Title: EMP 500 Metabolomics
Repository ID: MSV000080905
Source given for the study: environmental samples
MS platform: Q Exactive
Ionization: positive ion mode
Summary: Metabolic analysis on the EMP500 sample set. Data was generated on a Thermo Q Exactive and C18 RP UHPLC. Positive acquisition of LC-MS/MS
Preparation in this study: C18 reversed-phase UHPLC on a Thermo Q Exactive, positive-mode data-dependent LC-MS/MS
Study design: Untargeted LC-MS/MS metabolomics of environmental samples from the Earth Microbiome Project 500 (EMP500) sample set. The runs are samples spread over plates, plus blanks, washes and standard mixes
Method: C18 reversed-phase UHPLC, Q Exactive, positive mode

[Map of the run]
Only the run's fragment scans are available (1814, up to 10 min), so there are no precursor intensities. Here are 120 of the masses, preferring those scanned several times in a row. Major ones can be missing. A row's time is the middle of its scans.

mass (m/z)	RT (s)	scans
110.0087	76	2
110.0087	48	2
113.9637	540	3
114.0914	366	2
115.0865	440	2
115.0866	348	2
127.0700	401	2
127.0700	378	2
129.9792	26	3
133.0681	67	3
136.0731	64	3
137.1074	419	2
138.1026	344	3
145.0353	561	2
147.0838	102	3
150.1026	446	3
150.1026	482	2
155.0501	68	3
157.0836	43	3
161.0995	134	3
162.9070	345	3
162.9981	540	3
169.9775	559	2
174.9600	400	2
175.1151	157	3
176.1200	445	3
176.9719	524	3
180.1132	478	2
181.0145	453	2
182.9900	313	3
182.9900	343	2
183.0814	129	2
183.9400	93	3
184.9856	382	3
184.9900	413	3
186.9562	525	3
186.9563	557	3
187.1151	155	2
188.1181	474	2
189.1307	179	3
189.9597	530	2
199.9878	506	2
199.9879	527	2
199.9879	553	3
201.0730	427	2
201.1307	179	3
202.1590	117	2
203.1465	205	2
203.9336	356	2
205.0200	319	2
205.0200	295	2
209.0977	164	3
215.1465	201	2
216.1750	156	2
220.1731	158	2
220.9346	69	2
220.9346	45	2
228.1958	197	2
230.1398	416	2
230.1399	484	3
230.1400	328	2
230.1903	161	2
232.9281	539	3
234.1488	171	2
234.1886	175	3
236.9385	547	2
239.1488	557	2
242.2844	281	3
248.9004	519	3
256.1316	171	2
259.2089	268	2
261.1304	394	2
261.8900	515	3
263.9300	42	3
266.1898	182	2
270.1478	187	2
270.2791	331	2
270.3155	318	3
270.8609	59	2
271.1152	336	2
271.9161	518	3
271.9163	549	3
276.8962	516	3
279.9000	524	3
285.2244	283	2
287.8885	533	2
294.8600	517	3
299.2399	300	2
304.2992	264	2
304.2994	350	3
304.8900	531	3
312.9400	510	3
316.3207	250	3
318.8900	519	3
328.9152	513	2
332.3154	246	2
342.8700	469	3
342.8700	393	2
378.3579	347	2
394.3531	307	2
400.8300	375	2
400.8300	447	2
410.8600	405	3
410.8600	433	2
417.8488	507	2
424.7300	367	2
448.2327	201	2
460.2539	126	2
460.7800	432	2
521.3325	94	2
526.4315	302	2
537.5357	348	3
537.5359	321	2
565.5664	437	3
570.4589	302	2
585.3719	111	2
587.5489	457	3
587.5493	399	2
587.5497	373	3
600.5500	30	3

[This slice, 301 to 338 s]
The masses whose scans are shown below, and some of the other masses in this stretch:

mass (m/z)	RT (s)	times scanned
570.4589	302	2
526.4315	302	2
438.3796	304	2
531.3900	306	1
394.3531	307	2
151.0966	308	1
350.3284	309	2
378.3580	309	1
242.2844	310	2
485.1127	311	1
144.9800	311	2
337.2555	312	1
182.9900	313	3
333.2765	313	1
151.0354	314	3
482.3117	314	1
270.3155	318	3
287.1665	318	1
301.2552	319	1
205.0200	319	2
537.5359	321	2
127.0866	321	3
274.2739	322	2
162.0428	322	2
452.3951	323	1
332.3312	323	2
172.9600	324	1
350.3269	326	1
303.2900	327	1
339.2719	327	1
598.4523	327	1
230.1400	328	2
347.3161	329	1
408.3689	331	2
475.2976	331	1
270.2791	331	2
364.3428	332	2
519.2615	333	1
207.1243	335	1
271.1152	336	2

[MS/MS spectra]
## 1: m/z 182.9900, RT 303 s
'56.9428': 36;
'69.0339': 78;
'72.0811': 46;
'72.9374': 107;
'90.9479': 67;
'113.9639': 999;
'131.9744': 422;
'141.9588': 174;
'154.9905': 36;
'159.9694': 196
Likely inorganic or metal-containing ion. A better scan would help confirm this. (p = 0.78)

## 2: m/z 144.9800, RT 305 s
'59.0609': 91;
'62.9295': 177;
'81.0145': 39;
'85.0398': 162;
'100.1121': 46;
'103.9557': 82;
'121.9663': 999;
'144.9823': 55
Likely inorganic or metal-containing ion. A better scan would help confirm this. (p = 0.67)

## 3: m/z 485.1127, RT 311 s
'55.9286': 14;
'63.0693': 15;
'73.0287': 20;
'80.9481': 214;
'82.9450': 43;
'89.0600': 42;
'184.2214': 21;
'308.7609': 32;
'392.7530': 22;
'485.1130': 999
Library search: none. Formula: undetermined. Low-mass fragments fit 89.0600 C4H9O2+, 73.0287 C3H5O2+.

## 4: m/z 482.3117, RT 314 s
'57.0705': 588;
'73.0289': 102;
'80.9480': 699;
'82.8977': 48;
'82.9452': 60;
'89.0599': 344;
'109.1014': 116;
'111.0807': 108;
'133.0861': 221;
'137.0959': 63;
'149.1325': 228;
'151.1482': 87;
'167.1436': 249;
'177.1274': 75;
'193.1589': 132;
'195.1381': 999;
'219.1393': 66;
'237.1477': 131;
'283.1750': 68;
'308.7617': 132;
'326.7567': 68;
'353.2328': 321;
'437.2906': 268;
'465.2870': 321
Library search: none. Formula: undetermined. Neutral losses: NH3 to 465.2870, CH3NO to 437.2906. Low-mass fragments fit 167.1436 C11H19O+, 151.1482 C11H19+, 149.1325 C11H17+, 109.1014 C8H13+, 89.0599 C4H9O2+, 73.0289 C3H5O2+, 57.0705 C4H9+.

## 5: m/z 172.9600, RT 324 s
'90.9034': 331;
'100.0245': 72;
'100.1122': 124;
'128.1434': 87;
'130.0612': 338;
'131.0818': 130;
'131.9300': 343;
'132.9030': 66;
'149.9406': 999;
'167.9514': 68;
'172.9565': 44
Likely inorganic or metal-containing ion. (p = 0.80)

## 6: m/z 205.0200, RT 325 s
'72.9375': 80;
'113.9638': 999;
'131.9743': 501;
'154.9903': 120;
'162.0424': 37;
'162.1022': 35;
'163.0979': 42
Likely inorganic or metal-containing ion. (p = 0.80)

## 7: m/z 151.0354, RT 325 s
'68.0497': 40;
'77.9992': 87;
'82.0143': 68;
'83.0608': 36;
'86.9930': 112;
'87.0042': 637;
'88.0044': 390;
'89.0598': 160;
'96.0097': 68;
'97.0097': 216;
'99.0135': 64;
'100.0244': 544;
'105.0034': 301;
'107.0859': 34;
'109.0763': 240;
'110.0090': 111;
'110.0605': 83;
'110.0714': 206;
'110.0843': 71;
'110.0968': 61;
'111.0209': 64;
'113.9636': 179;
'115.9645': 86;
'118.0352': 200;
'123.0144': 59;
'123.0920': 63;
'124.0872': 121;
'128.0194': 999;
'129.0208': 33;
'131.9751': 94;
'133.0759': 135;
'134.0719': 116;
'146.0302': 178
Reads as magnesium adduct ion (MgC5H7N2O2+). (p = 0.81)

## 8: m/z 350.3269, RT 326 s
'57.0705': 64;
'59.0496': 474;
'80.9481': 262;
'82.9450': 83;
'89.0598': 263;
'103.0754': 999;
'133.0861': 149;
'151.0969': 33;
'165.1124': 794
[M+NH4]+ of C19H40O4; a weak lead is 1-[2-[2-(2-methoxyethoxy)ethoxy]ethoxy]dodecane, CCCCCCCCCCCCOCCOCCOCCOC or something close to it. (p = 0.63).
Peaks: 57.0705 = C4H9+; 59.0496 = C3H7O+; 103.0754 = C5H11O2+; 165.1124 = C7H17O4+

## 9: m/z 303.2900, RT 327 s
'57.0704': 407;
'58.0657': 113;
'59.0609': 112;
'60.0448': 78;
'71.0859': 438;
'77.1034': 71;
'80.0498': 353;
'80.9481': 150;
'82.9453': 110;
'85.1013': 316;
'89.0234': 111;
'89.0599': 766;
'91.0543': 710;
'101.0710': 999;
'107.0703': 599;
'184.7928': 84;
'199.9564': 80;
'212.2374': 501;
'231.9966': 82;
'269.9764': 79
Best ion formula, uncertain: C18H39O3+. Another ion of the same compound would help confirm this.

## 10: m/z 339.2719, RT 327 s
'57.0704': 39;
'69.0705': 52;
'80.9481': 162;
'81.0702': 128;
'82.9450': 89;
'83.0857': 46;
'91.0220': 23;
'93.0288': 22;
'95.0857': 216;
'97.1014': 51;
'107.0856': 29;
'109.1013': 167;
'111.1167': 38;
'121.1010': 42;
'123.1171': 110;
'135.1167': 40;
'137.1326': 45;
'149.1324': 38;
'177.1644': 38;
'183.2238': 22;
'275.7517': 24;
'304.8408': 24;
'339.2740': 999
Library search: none. Formula: undetermined. Low-mass fragments fit 149.1324 C11H17+, 137.1326 C10H17+, 135.1167 C10H15+, 123.1171 C9H15+, 121.1010 C9H13+, 111.1167 C8H15+, 109.1013 C8H13+, 107.0856 C8H11+, 97.1014 C7H13+, 95.0857 C7H11+, 83.0857 C6H11+, 81.0702 C6H9+, 69.0705 C5H9+, 57.0704 C4H9+.

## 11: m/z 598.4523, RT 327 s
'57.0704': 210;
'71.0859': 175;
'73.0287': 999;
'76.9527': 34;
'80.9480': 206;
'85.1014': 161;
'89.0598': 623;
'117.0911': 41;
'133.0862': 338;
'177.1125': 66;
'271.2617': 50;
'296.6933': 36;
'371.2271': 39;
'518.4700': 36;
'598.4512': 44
Best ion formula, uncertain: C30H64NO10+. (p = 0.60).
Ranked candidates for C30H60O10 [M+NH4]+: 16% CCCCCCCCCCCCCC(=O)OCCOCCOCCOCCOCCOCCOCCOCCO; 3% CCCCCCCCCCCCOCCOCCOCCOCCOCCOCCOCCOCCOC(C)=O; 81% not listed
Peaks: 57.0704 = C4H9+; 71.0859 = C5H11+; 73.0287 = C3H5O2+; 85.1014 = C6H13+; 89.0598 = C4H9O2+; 117.0911 = C6H13O2+; 133.0862 = C6H13O3+; 177.1125 = C8H17O4+; 271.2617 = C17H35O2+; 598.4512 = C30H64NO10+ precursor

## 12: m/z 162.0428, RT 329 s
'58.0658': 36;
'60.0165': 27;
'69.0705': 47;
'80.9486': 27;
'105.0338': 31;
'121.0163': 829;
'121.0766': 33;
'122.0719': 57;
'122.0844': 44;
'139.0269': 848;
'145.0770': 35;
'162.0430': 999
Reads as calcium adduct ion (CaC2H10N4O2+). (p = 0.67)

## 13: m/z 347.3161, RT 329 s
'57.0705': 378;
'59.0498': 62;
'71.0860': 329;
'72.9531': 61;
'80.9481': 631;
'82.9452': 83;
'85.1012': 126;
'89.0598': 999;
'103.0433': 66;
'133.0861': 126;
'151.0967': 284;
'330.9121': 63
[M+H]+ of C20H42O4; a weak lead is 2-[2-(2-tetradecoxyethoxy)ethoxy]ethanol, CCCCCCCCCCCCCCOCCOCCOCCO or something close to it. (p = 0.68).
Peaks: 57.0705 = C4H9+; 59.0498 = C3H7O+; 71.0860 = C5H11+; 85.1012 = C6H13+; 151.0967 = C6H15O4+

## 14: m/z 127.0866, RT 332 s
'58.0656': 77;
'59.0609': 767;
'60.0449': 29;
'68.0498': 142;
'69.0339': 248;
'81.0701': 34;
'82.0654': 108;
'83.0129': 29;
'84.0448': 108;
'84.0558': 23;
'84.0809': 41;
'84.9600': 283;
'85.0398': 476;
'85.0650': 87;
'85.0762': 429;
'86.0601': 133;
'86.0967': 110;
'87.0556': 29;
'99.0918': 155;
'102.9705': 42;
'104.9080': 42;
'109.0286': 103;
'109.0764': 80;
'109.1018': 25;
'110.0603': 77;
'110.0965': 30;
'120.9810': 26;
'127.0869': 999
C6H11N2O+; most likely C6H10N2O as [M+H]+. No structure assigned. (p = 0.78).
Ranked candidates for C6H10N2O [M+H]+: 41% 2,4-dimethyl-4,5-dihydro-1H-pyrimidin-6-one, CC1=NC(C)CC(=O)N1; 12% 2,5-dimethyl-4,5-dihydro-1H-pyrimidin-6-one, CC1=NCC(C)C(=O)N1; 4% 2-methyl-1,4,5,6-tetrahydro-1,3-diazepin-7-one, CC1=NCCCC(=O)N1; 43% not listed
Peaks: 58.0656 = C3H8N+ loss of C3H3NO; 59.0609 = C2H7N2+ loss of C4H4O; 68.0498 = C4H6N+ loss of C2H5NO; 69.0339 = C4H5O+ loss of C2H6N2; 82.0654 = C5H8N+ loss of CH3NO; 84.0448 = C4H6NO+ loss of C2H5N; 84.0809 = C5H10N+ loss of HNCO; 85.0398 = C3H5N2O+ loss of C3H6; 85.0650 = C5H9O+ loss of CH2N2; 85.0762 = C4H9N2+ loss of C2H2O; 86.0601 = C4H8NO+ loss of C2H3N; 99.0918 = C5H11N2+ loss of CO; 109.0764 = C6H9N2+ loss of H2O; 110.0603 = C6H8NO+ loss of NH3; 127.0869 = C6H11N2O+ precursor

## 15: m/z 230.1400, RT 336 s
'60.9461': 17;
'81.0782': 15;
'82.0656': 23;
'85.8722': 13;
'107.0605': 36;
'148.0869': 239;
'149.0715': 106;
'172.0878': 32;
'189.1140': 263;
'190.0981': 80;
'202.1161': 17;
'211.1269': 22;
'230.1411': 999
Best ion formula, uncertain: C12H16N5+. (p = 0.66).
Peaks: 82.0656 = C5H8N+; 107.0605 = C6H7N2+; 148.0869 = C8H10N3+ loss of C4H6N2; 172.0878 = C10H10N3+ loss of C2H6N2; 189.1140 = C10H13N4+ loss of C2H3N; 230.1411 = C12H16N5+ precursor

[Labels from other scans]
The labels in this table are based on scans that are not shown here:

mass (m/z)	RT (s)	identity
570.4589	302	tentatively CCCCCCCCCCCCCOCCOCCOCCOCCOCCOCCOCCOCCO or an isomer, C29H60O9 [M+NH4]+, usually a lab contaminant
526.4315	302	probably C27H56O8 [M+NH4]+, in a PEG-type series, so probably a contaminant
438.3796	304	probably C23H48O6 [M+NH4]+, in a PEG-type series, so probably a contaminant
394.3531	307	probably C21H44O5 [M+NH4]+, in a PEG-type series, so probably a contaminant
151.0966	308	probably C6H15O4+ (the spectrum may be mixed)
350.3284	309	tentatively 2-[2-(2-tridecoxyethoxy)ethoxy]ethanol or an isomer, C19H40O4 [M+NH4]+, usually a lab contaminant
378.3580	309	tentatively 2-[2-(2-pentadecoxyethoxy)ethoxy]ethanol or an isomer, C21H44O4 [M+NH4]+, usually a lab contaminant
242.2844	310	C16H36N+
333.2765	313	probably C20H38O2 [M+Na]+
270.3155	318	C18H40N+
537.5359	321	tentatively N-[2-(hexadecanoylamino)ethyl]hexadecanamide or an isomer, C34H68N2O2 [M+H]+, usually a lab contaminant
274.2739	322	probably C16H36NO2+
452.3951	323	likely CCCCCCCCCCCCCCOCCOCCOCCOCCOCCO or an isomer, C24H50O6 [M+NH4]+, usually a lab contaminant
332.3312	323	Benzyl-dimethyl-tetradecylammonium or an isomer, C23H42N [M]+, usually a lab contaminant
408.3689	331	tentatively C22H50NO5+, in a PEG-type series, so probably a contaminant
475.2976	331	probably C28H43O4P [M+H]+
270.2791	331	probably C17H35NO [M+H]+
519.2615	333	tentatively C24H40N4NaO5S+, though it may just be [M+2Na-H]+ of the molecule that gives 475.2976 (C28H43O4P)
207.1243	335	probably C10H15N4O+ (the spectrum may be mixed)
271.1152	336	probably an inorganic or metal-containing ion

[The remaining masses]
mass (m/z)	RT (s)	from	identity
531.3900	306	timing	probably [M+Na]+ of the molecule that gives 526.4315 (C27H56O8), in a PEG-type series, so probably a contaminant
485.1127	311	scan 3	unlabelled
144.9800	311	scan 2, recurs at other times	probably an inorganic or metal-containing ion (perhaps background, or a peak's tail)
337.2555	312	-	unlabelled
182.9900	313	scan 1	probably an inorganic or metal-containing ion
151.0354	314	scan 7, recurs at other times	probably a magnesium adduct ion (perhaps background, or a peak's tail)
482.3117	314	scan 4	unlabelled
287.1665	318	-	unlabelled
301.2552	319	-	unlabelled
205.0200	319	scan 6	probably an inorganic or metal-containing ion
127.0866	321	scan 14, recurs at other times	probably C6H10N2O [M+H]+ (perhaps background, or a peak's tail)
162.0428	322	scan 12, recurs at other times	probably a calcium adduct ion (perhaps background, or a peak's tail)
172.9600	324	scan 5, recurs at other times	probably an inorganic or metal-containing ion (perhaps background, or a peak's tail)
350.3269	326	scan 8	tentatively 1-[2-[2-(2-methoxyethoxy)ethoxy]ethoxy]dodecane or an isomer, C19H40O4 [M+NH4]+, usually a lab contaminant
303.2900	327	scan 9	tentatively C18H39O3+
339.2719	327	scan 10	unlabelled
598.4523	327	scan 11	tentatively C30H64NO10+
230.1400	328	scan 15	tentatively C12H16N5+
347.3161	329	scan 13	tentatively 2-[2-(2-tetradecoxyethoxy)ethoxy]ethanol or an isomer, C20H42O4 [M+H]+, usually a lab contaminant
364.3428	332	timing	probably [M+NH4]+ of the molecule that gives 347.3161 (tentatively 2-[2-(2-tetradecoxyethoxy)ethoxy]ethanol or an isomer), usually a lab contaminant

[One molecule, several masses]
- At 302 s, 2 masses probably come from one molecule, C27H56O8, in a PEG-type series, so probably a contaminant: 526.4315 [M+NH4]+ and 531.3900 [M+Na]+.
- At 329 s, 2 masses probably come from one molecule, tentatively 2-[2-(2-tetradecoxyethoxy)ethoxy]ethanol or an isomer (C20H42O4), usually a lab contaminant: 347.3161 [M+H]+ and 364.3428 [M+NH4]+.